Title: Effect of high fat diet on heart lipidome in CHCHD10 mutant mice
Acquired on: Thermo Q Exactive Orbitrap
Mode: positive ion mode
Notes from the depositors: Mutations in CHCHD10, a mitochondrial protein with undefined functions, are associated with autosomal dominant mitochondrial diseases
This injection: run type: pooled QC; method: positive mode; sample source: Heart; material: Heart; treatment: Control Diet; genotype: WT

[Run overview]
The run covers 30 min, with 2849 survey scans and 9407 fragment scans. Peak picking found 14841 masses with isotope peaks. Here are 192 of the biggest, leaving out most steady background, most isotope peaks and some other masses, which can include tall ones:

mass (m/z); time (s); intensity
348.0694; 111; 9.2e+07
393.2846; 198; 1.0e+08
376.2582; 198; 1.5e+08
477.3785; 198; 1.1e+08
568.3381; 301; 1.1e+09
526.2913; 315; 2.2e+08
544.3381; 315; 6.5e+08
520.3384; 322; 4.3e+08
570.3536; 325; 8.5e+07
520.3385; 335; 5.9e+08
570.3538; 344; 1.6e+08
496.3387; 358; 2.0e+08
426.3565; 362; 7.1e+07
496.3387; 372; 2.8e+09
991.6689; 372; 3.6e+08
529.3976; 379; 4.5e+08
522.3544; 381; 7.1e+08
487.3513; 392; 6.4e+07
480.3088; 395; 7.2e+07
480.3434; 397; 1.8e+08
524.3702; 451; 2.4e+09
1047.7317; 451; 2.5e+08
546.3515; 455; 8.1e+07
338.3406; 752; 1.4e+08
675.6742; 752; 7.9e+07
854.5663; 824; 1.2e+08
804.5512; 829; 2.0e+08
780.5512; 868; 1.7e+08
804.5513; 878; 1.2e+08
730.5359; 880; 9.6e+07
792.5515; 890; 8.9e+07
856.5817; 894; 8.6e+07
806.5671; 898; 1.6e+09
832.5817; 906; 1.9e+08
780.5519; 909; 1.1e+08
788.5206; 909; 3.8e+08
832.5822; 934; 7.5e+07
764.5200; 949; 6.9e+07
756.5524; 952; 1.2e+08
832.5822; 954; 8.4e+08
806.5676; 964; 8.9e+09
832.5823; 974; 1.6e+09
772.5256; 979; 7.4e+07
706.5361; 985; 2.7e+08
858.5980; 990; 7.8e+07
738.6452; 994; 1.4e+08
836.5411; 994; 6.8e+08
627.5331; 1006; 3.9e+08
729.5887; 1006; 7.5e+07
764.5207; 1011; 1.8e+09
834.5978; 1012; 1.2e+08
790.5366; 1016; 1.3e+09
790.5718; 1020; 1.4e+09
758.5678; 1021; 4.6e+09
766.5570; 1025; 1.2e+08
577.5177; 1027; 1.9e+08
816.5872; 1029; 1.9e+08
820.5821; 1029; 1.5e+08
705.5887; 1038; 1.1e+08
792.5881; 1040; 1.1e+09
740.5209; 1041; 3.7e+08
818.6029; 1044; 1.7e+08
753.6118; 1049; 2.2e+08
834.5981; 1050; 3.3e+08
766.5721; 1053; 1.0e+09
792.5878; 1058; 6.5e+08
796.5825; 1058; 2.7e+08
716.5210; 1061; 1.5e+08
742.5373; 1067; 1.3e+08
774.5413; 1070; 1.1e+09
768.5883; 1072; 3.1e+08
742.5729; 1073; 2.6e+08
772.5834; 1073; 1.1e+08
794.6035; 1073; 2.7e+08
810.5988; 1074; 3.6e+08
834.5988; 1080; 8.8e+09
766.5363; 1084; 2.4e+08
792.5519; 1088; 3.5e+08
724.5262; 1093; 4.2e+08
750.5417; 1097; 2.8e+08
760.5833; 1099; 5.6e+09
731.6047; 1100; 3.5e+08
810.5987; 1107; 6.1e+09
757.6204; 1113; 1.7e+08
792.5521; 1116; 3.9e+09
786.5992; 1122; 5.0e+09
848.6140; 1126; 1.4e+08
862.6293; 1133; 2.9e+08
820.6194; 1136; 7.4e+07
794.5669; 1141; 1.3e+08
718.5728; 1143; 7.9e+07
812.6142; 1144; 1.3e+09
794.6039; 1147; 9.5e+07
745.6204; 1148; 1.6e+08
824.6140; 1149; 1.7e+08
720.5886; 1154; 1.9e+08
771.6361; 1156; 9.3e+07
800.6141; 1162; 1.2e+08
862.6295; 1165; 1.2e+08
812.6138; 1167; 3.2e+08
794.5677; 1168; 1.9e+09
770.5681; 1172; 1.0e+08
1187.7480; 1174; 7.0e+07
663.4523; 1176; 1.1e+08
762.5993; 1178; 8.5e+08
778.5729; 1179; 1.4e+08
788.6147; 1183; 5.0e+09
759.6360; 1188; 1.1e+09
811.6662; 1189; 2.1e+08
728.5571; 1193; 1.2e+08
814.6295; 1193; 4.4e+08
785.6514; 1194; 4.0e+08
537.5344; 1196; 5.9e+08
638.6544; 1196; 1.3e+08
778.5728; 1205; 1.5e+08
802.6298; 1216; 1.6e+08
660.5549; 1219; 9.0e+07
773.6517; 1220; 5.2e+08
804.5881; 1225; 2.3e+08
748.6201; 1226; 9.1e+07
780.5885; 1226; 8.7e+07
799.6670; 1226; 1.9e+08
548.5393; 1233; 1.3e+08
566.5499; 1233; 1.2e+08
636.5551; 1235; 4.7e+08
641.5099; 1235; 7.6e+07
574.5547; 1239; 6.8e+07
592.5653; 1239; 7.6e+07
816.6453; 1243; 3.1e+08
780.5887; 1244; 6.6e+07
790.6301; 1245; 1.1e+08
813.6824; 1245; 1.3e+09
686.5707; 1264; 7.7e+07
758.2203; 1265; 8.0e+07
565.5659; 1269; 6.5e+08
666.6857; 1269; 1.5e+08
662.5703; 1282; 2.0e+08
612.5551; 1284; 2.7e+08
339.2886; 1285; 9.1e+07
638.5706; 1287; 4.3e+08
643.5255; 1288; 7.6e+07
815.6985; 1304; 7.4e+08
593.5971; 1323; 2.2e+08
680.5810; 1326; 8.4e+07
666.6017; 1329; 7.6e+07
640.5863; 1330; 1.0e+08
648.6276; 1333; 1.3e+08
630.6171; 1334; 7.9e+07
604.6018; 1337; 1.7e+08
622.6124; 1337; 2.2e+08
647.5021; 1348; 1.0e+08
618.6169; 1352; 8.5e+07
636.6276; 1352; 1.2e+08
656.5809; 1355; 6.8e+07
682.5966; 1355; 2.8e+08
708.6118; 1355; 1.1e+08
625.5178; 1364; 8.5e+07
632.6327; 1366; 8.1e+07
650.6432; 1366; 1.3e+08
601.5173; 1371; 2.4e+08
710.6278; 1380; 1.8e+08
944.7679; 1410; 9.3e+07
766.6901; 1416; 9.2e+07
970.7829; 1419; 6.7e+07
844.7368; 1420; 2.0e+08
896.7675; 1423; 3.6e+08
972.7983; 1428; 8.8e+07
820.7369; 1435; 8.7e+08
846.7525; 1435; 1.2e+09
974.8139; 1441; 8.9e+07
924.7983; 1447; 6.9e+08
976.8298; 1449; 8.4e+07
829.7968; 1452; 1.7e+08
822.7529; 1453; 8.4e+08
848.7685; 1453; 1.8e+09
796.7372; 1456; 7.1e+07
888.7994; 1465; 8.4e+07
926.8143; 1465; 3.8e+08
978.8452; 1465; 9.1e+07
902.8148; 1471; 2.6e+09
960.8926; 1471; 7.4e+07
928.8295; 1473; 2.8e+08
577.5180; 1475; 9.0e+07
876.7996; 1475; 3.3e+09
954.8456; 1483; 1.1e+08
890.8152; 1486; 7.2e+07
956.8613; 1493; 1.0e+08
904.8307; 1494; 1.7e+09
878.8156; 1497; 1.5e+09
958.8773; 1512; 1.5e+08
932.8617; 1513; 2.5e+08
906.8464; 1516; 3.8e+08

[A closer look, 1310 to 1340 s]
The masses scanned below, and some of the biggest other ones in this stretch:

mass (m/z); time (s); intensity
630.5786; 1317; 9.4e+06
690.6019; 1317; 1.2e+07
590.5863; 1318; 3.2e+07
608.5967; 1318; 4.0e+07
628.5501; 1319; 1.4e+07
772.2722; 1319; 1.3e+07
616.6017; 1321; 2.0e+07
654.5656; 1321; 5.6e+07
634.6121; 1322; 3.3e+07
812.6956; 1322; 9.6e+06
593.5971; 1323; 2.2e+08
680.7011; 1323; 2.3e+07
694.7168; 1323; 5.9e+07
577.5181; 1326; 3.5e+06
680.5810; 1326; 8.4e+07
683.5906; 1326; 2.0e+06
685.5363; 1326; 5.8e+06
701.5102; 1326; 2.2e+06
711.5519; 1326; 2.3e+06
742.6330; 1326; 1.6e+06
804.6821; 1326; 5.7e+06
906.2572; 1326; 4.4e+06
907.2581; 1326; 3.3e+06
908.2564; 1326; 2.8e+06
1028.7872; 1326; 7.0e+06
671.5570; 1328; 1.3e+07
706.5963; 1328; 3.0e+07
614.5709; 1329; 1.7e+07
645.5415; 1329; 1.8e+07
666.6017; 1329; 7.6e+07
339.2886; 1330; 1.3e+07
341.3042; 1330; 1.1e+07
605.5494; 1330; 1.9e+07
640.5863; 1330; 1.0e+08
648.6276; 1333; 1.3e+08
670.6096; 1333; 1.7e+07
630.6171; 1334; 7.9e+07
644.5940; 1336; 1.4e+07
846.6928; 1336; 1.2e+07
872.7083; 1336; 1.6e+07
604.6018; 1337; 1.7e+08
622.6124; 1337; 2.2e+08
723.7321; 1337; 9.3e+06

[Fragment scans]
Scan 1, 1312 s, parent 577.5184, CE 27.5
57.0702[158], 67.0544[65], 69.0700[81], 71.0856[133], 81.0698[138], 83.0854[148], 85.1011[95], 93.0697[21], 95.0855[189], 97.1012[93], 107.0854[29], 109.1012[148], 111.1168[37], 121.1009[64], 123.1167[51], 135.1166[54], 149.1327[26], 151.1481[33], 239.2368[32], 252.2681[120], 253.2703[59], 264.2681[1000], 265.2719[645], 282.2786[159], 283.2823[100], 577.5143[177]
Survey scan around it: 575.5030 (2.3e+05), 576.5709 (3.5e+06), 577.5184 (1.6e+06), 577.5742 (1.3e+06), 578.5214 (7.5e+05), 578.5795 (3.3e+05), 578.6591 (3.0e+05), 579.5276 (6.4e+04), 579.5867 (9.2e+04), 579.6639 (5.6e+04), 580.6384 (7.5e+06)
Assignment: Best ion formula, uncertain: C37H69O4+. A better scan would help confirm this. Much of the strong signal is not assigned to this ion.

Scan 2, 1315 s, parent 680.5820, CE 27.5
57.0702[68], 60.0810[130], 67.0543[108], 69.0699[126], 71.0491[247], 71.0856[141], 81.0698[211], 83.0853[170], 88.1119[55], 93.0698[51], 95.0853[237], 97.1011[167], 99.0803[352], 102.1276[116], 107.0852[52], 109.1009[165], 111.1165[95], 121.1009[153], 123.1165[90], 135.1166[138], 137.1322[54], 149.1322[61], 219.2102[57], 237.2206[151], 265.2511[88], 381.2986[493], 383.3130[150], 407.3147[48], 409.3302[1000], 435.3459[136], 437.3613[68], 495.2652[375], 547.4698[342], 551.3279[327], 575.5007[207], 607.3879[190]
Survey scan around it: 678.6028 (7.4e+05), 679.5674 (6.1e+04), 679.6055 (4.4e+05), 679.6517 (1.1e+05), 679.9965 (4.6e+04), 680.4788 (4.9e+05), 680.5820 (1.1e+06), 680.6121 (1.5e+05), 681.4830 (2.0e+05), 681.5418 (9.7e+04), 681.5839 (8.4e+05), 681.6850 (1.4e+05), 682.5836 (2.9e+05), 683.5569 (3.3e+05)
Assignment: The ion is C41H78NO6+.
Peak formulas, by exact mass:
  575.5007 = C37H67O4+ (loss of C4H11NO2)
  547.4698 = C35H63O4+ (loss of C6H15NO2)
  437.3613 = C27H49O4+
  435.3459 = C27H47O4+
  409.3302 = C25H45O4+
  407.3147 = C25H43O4+
  381.2986 = C23H41O4+
  237.2206 = C16H29O+
  219.2102 = C16H27+
  149.1322 = C11H17+
  137.1322 = C10H17+
  135.1166 = C10H15+
  123.1165 = C9H15+
  121.1009 = C9H13+
  111.1165 = C8H15+
  109.1009 = C8H13+
  107.0852 = C8H11+
  99.0803 = C6H11O+
  97.1011 = C7H13+
  95.0853 = C7H11+
  93.0698 = C7H9+
  83.0853 = C6H11+
  81.0698 = C6H9+
  71.0856 = C5H11+
  71.0491 = C4H7O+
  69.0699 = C5H9+
  67.0543 = C5H7+
  57.0702 = C4H9+

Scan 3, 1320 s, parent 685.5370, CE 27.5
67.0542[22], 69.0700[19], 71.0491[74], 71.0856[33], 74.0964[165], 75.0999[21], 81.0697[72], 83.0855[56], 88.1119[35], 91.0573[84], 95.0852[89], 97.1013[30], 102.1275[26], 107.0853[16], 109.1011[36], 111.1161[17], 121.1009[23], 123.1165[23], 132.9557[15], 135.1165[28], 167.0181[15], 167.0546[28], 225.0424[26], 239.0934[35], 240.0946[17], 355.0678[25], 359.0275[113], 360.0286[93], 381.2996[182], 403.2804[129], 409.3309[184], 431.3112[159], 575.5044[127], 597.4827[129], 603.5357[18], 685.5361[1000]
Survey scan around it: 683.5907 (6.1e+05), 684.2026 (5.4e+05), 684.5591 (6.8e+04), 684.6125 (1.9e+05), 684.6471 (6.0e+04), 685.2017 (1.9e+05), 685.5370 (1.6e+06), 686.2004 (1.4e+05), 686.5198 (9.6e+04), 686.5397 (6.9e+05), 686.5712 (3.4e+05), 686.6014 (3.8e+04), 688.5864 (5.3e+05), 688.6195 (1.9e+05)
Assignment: Appears at about the same time as scan 2, and the two masses fit one molecule, C41H74O6, as [M+NH4]+ there and [M+Na]+ here. The ion is then C41H74NaO6+.
Peak formulas, by exact mass:
  685.5361 = C41H74NaO6+ (precursor)
  603.5357 = C39H71O4+ (loss of C2H3NaO2)
  597.4827 = C37H66NaO4+ (loss of C4H8O2)
  575.5044 = C37H67O4+ (loss of C4H7NaO2)
  431.3112 = C25H44NaO4+
  409.3309 = C25H45O4+
  403.2804 = C23H40NaO4+
  381.2996 = C23H41O4+
  167.0546 = C5H11O6+
  135.1165 = C10H15+
  123.1165 = C9H15+
  121.1009 = C9H13+
  111.1161 = C8H15+
  109.1011 = C8H13+
  107.0853 = C8H11+
  97.1013 = C7H13+
  95.0852 = C7H11+
  83.0855 = C6H11+
  81.0697 = C6H9+
  71.0856 = C5H11+
  71.0491 = C4H7O+
  69.0700 = C5H9+
  67.0542 = C5H7+

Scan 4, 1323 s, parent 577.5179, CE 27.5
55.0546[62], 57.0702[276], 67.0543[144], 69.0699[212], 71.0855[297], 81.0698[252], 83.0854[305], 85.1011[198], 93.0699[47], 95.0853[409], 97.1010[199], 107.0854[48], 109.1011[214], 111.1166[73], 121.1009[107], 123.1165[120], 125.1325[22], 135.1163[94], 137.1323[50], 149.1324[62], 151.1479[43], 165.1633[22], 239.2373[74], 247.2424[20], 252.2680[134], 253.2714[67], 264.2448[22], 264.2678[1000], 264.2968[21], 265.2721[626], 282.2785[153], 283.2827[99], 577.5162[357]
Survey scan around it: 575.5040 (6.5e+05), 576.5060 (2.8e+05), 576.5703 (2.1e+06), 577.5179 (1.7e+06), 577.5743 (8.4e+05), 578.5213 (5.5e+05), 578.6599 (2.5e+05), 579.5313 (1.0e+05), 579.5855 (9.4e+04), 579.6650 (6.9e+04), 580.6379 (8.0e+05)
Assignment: Best ion formula, uncertain: C37H69O4+.
Peak formulas, by exact mass:
  577.5162 = C37H69O4+ (precursor)
  239.2373 = C16H31O+
  151.1479 = C11H19+
  149.1324 = C11H17+
  137.1323 = C10H17+
  135.1163 = C10H15+
  123.1165 = C9H15+
  121.1009 = C9H13+
  111.1166 = C8H15+
  109.1011 = C8H13+
  107.0854 = C8H11+
  97.1010 = C7H13+
  95.0853 = C7H11+
  93.0699 = C7H9+
  85.1011 = C6H13+
  83.0854 = C6H11+
  81.0698 = C6H9+
  71.0855 = C5H11+
  69.0699 = C5H9+
  67.0543 = C5H7+
  57.0702 = C4H9+
  55.0546 = C4H7+

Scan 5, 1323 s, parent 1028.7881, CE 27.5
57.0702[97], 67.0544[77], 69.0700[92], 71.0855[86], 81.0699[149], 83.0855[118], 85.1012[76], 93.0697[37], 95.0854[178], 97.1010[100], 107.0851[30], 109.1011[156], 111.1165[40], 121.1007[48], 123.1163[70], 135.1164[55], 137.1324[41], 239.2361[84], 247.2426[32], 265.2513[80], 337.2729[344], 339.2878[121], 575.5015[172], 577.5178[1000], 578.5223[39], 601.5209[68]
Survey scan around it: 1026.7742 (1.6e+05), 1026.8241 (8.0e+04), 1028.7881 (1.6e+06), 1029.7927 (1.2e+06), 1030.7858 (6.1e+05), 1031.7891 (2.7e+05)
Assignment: By mass alone: 135.1164 C10H15+, 123.1163 C9H15+, 109.1011 C8H13+, 97.1010 C7H13+, 95.0854 C7H11+, 85.1012 C6H13+, 83.0855 C6H11+, 81.0699 C6H9+, 71.0855 C5H11+, 69.0700 C5H9+, 67.0544 C5H7+, 57.0702 C4H9+.

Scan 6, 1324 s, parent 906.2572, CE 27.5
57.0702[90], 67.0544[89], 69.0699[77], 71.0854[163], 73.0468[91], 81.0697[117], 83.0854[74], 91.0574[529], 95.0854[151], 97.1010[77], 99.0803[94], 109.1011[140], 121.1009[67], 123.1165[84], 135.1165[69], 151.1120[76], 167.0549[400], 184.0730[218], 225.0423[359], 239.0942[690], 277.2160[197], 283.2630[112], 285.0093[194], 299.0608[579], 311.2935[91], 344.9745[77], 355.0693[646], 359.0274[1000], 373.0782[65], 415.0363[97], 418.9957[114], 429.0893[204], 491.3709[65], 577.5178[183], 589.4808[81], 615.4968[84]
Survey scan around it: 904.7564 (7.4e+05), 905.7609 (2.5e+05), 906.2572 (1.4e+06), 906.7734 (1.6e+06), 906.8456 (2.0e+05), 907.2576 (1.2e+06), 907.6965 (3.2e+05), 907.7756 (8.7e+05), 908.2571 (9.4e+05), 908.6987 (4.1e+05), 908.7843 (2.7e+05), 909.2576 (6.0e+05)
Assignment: Reads as siloxane background ion. The spectrum may be mixed.

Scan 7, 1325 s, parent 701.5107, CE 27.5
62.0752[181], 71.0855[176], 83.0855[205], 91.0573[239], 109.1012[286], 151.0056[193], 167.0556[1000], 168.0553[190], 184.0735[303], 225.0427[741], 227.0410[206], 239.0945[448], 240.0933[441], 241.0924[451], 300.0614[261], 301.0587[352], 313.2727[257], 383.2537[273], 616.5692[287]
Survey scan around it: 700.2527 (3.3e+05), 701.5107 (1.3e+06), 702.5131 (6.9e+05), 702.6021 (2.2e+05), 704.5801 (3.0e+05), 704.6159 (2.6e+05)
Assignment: Comes out with scan 2, and the two masses fit one molecule, C41H74O6, as [M+NH4]+ there and [M+K]+ here. From this scan alone: By mass alone: 168.0553 C10H6N3+, 109.1012 C8H13+, 83.0855 C6H11+, 71.0855 C5H11+.

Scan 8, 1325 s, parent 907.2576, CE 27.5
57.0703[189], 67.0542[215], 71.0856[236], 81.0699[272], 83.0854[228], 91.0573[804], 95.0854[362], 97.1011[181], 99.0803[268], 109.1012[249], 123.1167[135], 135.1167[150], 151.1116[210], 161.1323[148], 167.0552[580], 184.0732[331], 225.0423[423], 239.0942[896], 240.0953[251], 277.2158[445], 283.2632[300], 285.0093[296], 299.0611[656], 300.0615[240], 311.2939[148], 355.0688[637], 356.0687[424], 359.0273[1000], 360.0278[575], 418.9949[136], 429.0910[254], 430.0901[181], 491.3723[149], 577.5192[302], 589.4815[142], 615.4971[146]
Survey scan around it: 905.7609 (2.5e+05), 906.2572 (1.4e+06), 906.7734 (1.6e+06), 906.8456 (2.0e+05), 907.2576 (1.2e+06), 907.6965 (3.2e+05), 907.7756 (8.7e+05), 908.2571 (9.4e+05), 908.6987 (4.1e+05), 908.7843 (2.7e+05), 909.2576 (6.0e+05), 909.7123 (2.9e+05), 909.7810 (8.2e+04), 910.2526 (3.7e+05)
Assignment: Reads as siloxane background ion. The spectrum may be mixed.

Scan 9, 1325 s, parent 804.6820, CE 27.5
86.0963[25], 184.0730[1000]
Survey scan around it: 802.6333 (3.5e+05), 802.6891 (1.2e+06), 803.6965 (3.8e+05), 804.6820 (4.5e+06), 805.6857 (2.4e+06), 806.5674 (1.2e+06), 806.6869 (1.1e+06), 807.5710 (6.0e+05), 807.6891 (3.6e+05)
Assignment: Likely the lipid PC O-38:0 (C46H94NO7P, [M+H]+).

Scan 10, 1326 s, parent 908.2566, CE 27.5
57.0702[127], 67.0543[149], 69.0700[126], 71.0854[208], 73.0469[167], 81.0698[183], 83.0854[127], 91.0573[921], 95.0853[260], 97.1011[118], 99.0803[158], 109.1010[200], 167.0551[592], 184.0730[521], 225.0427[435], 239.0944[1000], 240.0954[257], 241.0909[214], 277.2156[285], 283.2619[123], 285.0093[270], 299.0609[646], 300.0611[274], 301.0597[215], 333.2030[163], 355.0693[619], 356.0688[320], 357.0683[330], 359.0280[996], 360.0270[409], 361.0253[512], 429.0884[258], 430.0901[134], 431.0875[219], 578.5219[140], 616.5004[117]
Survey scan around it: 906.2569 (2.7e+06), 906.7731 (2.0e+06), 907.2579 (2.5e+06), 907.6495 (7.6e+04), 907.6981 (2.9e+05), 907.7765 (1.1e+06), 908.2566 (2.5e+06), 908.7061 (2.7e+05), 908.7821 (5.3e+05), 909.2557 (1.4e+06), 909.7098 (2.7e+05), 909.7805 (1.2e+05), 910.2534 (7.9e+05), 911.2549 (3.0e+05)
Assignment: By mass alone: 109.1010 C8H13+, 99.0803 C6H11O+, 97.1011 C7H13+, 95.0853 C7H11+, 83.0854 C6H11+, 81.0698 C6H9+, 71.0854 C5H11+, 69.0700 C5H9+, 67.0543 C5H7+, 57.0702 C4H9+.

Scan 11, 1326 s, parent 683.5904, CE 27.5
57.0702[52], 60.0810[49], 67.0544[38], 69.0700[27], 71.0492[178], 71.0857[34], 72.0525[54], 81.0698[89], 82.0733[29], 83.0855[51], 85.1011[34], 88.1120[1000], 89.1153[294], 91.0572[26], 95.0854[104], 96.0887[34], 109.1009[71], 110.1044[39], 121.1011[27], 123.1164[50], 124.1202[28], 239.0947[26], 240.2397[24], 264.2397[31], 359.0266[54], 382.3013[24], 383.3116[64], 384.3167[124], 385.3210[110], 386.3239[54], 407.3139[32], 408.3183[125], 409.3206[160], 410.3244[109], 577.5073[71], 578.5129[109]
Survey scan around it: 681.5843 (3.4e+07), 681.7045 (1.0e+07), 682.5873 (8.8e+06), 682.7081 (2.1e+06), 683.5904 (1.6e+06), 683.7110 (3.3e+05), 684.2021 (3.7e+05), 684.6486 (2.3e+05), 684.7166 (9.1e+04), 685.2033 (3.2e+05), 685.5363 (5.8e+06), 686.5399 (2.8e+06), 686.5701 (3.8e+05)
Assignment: By mass alone: 123.1164 C9H15+, 109.1009 C8H13+, 95.0854 C7H11+, 88.1120 C5H14N+, 83.0855 C6H11+, 81.0698 C6H9+, 71.0492 C4H7O+, 57.0702 C4H9+.

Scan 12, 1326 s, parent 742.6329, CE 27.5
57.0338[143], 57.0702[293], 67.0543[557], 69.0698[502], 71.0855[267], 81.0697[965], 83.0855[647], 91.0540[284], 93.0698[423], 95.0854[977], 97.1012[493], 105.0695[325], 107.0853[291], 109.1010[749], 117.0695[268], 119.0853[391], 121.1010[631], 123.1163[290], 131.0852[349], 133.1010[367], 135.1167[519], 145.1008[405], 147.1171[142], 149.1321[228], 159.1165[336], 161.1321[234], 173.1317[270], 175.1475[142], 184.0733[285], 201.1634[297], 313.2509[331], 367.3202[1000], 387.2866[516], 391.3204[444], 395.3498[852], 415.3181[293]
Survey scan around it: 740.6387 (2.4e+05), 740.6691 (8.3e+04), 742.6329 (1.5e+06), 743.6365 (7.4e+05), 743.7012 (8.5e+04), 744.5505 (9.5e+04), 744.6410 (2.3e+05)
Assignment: C47H84NO5+; most likely C47H80O5 as [M+NH4]+. No structure assigned.
Peak formulas, by exact mass:
  391.3204 = C25H43O3+
  367.3202 = C23H43O3+
  201.1634 = C15H21+
  175.1475 = C13H19+
  173.1317 = C13H17+
  161.1321 = C12H17+
  159.1165 = C12H15+
  149.1321 = C11H17+
  147.1171 = C11H15+
  145.1008 = C11H13+
  135.1167 = C10H15+
  133.1010 = C10H13+
  131.0852 = C10H11+
  123.1163 = C9H15+
  121.1010 = C9H13+
  119.0853 = C9H11+
  117.0695 = C9H9+
  109.1010 = C8H13+
  107.0853 = C8H11+
  105.0695 = C8H9+
  97.1012 = C7H13+
  95.0854 = C7H11+
  93.0698 = C7H9+
  91.0540 = C7H7+
  83.0855 = C6H11+
  81.0697 = C6H9+
  71.0855 = C5H11+
  69.0698 = C5H9+
  67.0543 = C5H7+
  57.0702 = C4H9+
  57.0338 = C3H5O+

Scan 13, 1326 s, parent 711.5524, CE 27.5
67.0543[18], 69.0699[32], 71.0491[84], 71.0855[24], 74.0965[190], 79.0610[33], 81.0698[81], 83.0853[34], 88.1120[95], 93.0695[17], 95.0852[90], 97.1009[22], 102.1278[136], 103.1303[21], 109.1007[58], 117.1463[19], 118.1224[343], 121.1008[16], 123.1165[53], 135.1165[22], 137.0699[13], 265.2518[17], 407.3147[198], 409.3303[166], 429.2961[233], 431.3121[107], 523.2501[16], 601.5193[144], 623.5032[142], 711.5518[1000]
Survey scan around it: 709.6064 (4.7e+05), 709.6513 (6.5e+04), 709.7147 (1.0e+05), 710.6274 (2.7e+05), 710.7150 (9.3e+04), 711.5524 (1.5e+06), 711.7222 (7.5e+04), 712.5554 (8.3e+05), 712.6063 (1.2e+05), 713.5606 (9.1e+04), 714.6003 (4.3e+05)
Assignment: The ion is C43H76NaO6+. A better scan would help confirm this.
Peak formulas, by exact mass:
  711.5518 = C43H76NaO6+ (precursor)
  623.5032 = C41H67O4+
  601.5193 = C39H69O4+ (loss of C4H7NaO2)
  431.3121 = C25H44NaO4+
  429.2961 = C25H42NaO4+
  409.3303 = C25H45O4+
  407.3147 = C25H43O4+
  265.2518 = C18H33O+
  135.1165 = C10H15+
  123.1165 = C9H15+
  121.1008 = C9H13+
  109.1007 = C8H13+
  97.1009 = C7H13+
  95.0852 = C7H11+
  93.0695 = C7H9+
  83.0853 = C6H11+
  81.0698 = C6H9+
  71.0855 = C5H11+
  71.0491 = C4H7O+
  69.0699 = C5H9+
  67.0543 = C5H7+

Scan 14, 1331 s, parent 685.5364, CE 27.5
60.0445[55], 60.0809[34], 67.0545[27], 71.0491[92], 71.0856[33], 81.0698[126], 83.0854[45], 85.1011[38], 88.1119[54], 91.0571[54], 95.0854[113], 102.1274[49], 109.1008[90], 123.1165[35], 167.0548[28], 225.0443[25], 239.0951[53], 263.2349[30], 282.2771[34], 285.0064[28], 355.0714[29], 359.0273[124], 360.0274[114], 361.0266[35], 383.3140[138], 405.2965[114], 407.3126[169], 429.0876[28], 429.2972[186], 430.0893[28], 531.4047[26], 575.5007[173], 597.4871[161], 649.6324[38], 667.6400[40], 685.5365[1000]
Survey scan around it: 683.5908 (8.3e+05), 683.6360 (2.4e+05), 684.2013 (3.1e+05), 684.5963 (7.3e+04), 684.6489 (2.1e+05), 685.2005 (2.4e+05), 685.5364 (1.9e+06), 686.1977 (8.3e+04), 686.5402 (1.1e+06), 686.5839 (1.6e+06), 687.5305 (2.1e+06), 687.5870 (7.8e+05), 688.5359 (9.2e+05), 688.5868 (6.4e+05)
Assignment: This mass peaks at the same time as that of scan 2, and together they fit one molecule, C41H74O6, as [M+NH4]+ there and [M+Na]+ here. So this ion is probably C41H74NaO6+.
Peak formulas, by exact mass:
  685.5365 = C41H74NaO6+ (precursor)
  597.4871 = C39H65O4+
  531.4047 = C33H55O5+
  429.2972 = C25H42NaO4+
  407.3126 = C23H44NaO4+
  405.2965 = C23H42NaO4+
  263.2349 = C16H32NaO+
  167.0548 = C5H11O6+
  123.1165 = C9H15+
  109.1008 = C8H13+
  95.0854 = C7H11+
  85.1011 = C6H13+
  83.0854 = C6H11+
  81.0698 = C6H9+
  71.0856 = C5H11+
  71.0491 = C4H7O+
  67.0545 = C5H7+

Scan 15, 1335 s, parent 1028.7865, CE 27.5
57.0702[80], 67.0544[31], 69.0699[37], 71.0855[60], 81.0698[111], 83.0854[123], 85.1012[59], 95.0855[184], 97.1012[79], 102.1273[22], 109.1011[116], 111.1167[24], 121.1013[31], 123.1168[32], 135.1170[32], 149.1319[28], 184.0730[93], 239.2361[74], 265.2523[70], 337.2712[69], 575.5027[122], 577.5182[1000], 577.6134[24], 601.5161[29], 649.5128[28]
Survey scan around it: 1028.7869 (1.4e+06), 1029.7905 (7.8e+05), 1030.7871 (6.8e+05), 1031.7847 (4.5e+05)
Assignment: By mass alone: 109.1011 C8H13+, 97.1012 C7H13+, 95.0855 C7H11+, 85.1012 C6H13+, 83.0854 C6H11+, 81.0698 C6H9+, 71.0855 C5H11+, 57.0702 C4H9+.

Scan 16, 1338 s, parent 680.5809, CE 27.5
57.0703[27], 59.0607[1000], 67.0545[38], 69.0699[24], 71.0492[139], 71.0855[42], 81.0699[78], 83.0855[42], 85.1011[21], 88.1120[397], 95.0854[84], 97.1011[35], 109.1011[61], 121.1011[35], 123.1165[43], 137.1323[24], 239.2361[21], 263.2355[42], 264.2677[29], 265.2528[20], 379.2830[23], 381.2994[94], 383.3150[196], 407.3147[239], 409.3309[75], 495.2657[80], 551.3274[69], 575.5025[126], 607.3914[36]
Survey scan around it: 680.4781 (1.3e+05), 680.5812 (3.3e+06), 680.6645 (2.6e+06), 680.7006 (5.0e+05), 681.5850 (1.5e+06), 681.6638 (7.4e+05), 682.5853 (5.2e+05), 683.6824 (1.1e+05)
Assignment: Best ion formula, uncertain: C41H78NO6+. The call may need more than this one scan.
Peak formulas, by exact mass:
  575.5025 = C37H67O4+ (loss of C4H11NO2)
  409.3309 = C25H45O4+
  407.3147 = C25H43O4+
  383.3150 = C23H43O4+
  381.2994 = C23H41O4+
  123.1165 = C9H15+
  109.1011 = C8H13+
  95.0854 = C7H11+
  83.0855 = C6H11+
  81.0699 = C6H9+
  71.0855 = C5H11+
  71.0492 = C4H7O+

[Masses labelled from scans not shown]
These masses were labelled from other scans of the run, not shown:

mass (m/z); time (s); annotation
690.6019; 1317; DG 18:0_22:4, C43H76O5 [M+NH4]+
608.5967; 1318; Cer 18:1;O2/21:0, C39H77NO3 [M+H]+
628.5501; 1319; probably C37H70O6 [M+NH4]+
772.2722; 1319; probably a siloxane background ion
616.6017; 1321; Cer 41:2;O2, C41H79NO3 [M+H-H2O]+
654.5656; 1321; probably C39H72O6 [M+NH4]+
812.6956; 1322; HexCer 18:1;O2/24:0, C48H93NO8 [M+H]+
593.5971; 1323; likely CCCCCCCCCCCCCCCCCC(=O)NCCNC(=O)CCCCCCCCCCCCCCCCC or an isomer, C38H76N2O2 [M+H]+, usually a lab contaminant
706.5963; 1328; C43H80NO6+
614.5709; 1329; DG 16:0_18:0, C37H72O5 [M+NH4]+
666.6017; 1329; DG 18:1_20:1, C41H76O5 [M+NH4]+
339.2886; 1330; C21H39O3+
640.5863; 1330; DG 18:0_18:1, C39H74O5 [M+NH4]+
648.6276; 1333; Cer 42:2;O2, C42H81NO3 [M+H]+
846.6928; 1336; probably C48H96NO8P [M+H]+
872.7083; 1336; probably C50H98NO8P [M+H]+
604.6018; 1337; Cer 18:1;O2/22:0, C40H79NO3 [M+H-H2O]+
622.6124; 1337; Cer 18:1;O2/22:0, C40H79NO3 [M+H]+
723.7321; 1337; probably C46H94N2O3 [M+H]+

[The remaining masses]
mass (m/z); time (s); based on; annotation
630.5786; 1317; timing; probably [M+Na]+ of the molecule that gives 608.5967 (Cer 18:1;O2/21:0)
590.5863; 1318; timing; probably [M+H-H2O]+ of the molecule that gives 608.5967 (Cer 18:1;O2/21:0)
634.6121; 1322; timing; probably [M+H]+ of the molecule that gives 616.6017 (Cer 41:2;O2)
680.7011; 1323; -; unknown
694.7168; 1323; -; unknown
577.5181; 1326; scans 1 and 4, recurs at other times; tentatively C37H69O4+ (the spectrum may be mixed) (perhaps background, or a peak's tail)
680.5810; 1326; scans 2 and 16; C41H78NO6+, which with 685.5363 and 701.5102 fits [M+NH4]+ of C41H74O6
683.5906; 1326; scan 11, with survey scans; probably an isotope peak of 680.5810
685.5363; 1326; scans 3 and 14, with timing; probably [M+Na]+ of the molecule that gives 680.5810 (C41H74O6)
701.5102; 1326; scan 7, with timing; probably [M+K]+ of the molecule that gives 680.5810 (C41H74O6)
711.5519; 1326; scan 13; probably C43H76NaO6+
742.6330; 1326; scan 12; probably C47H80O5 [M+NH4]+
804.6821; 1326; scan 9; likely PC O-38:0, C46H94NO7P [M+H]+
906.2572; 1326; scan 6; probably a siloxane background ion
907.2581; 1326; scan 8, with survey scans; probably an isotope peak of 906.2572
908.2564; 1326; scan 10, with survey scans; probably an isotope peak of 906.2572
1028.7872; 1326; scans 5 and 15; unknown
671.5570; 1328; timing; probably [M+Na]+ of the molecule that gives 666.6017 (DG 18:1_20:1)
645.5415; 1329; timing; probably [M+Na]+ of the molecule that gives 640.5863 (DG 18:0_18:1)
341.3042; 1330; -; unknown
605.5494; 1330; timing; probably [M+H-H2O]+ of the molecule that gives 640.5863 (DG 18:0_18:1)
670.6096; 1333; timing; probably [M+Na]+ of the molecule that gives 648.6276 (Cer 42:2;O2)
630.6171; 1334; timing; probably [M+H-H2O]+ of the molecule that gives 648.6276 (Cer 42:2;O2)
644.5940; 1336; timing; probably [M+Na]+ of the molecule that gives 622.6124 (Cer 18:1;O2/22:0)

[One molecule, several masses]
- At 1318 s, 3 masses probably come from one molecule, Cer 18:1;O2/21:0 (C39H77NO3): 608.5967 [M+H]+, 630.5786 [M+Na]+ and 590.5863 [M+H-H2O]+.
- At 1321 s, 2 masses probably come from one molecule, Cer 41:2;O2 (C41H79NO3): 616.6017 [M+H-H2O]+ and 634.6121 [M+H]+.
- At 1326 s, 3 masses probably come from one molecule, C41H74O6: 680.5810 [M+NH4]+, 685.5363 [M+Na]+ and 701.5102 [M+K]+.
- At 1329 s, 2 masses probably come from one molecule, DG 18:1_20:1 (C41H76O5): 666.6017 [M+NH4]+ and 671.5570 [M+Na]+.
- At 1330 s, 3 masses probably come from one molecule, DG 18:0_18:1 (C39H74O5): 640.5863 [M+NH4]+, 645.5415 [M+Na]+ and 605.5494 [M+H-H2O]+.
- At 1333 s, 3 masses probably come from one molecule, Cer 42:2;O2 (C42H81NO3): 648.6276 [M+H]+, 670.6096 [M+Na]+ and 630.6171 [M+H-H2O]+.
- At 1337 s, 2 masses probably come from one molecule, Cer 18:1;O2/22:0 (C40H79NO3): 622.6124 [M+H]+ and 644.5940 [M+Na]+.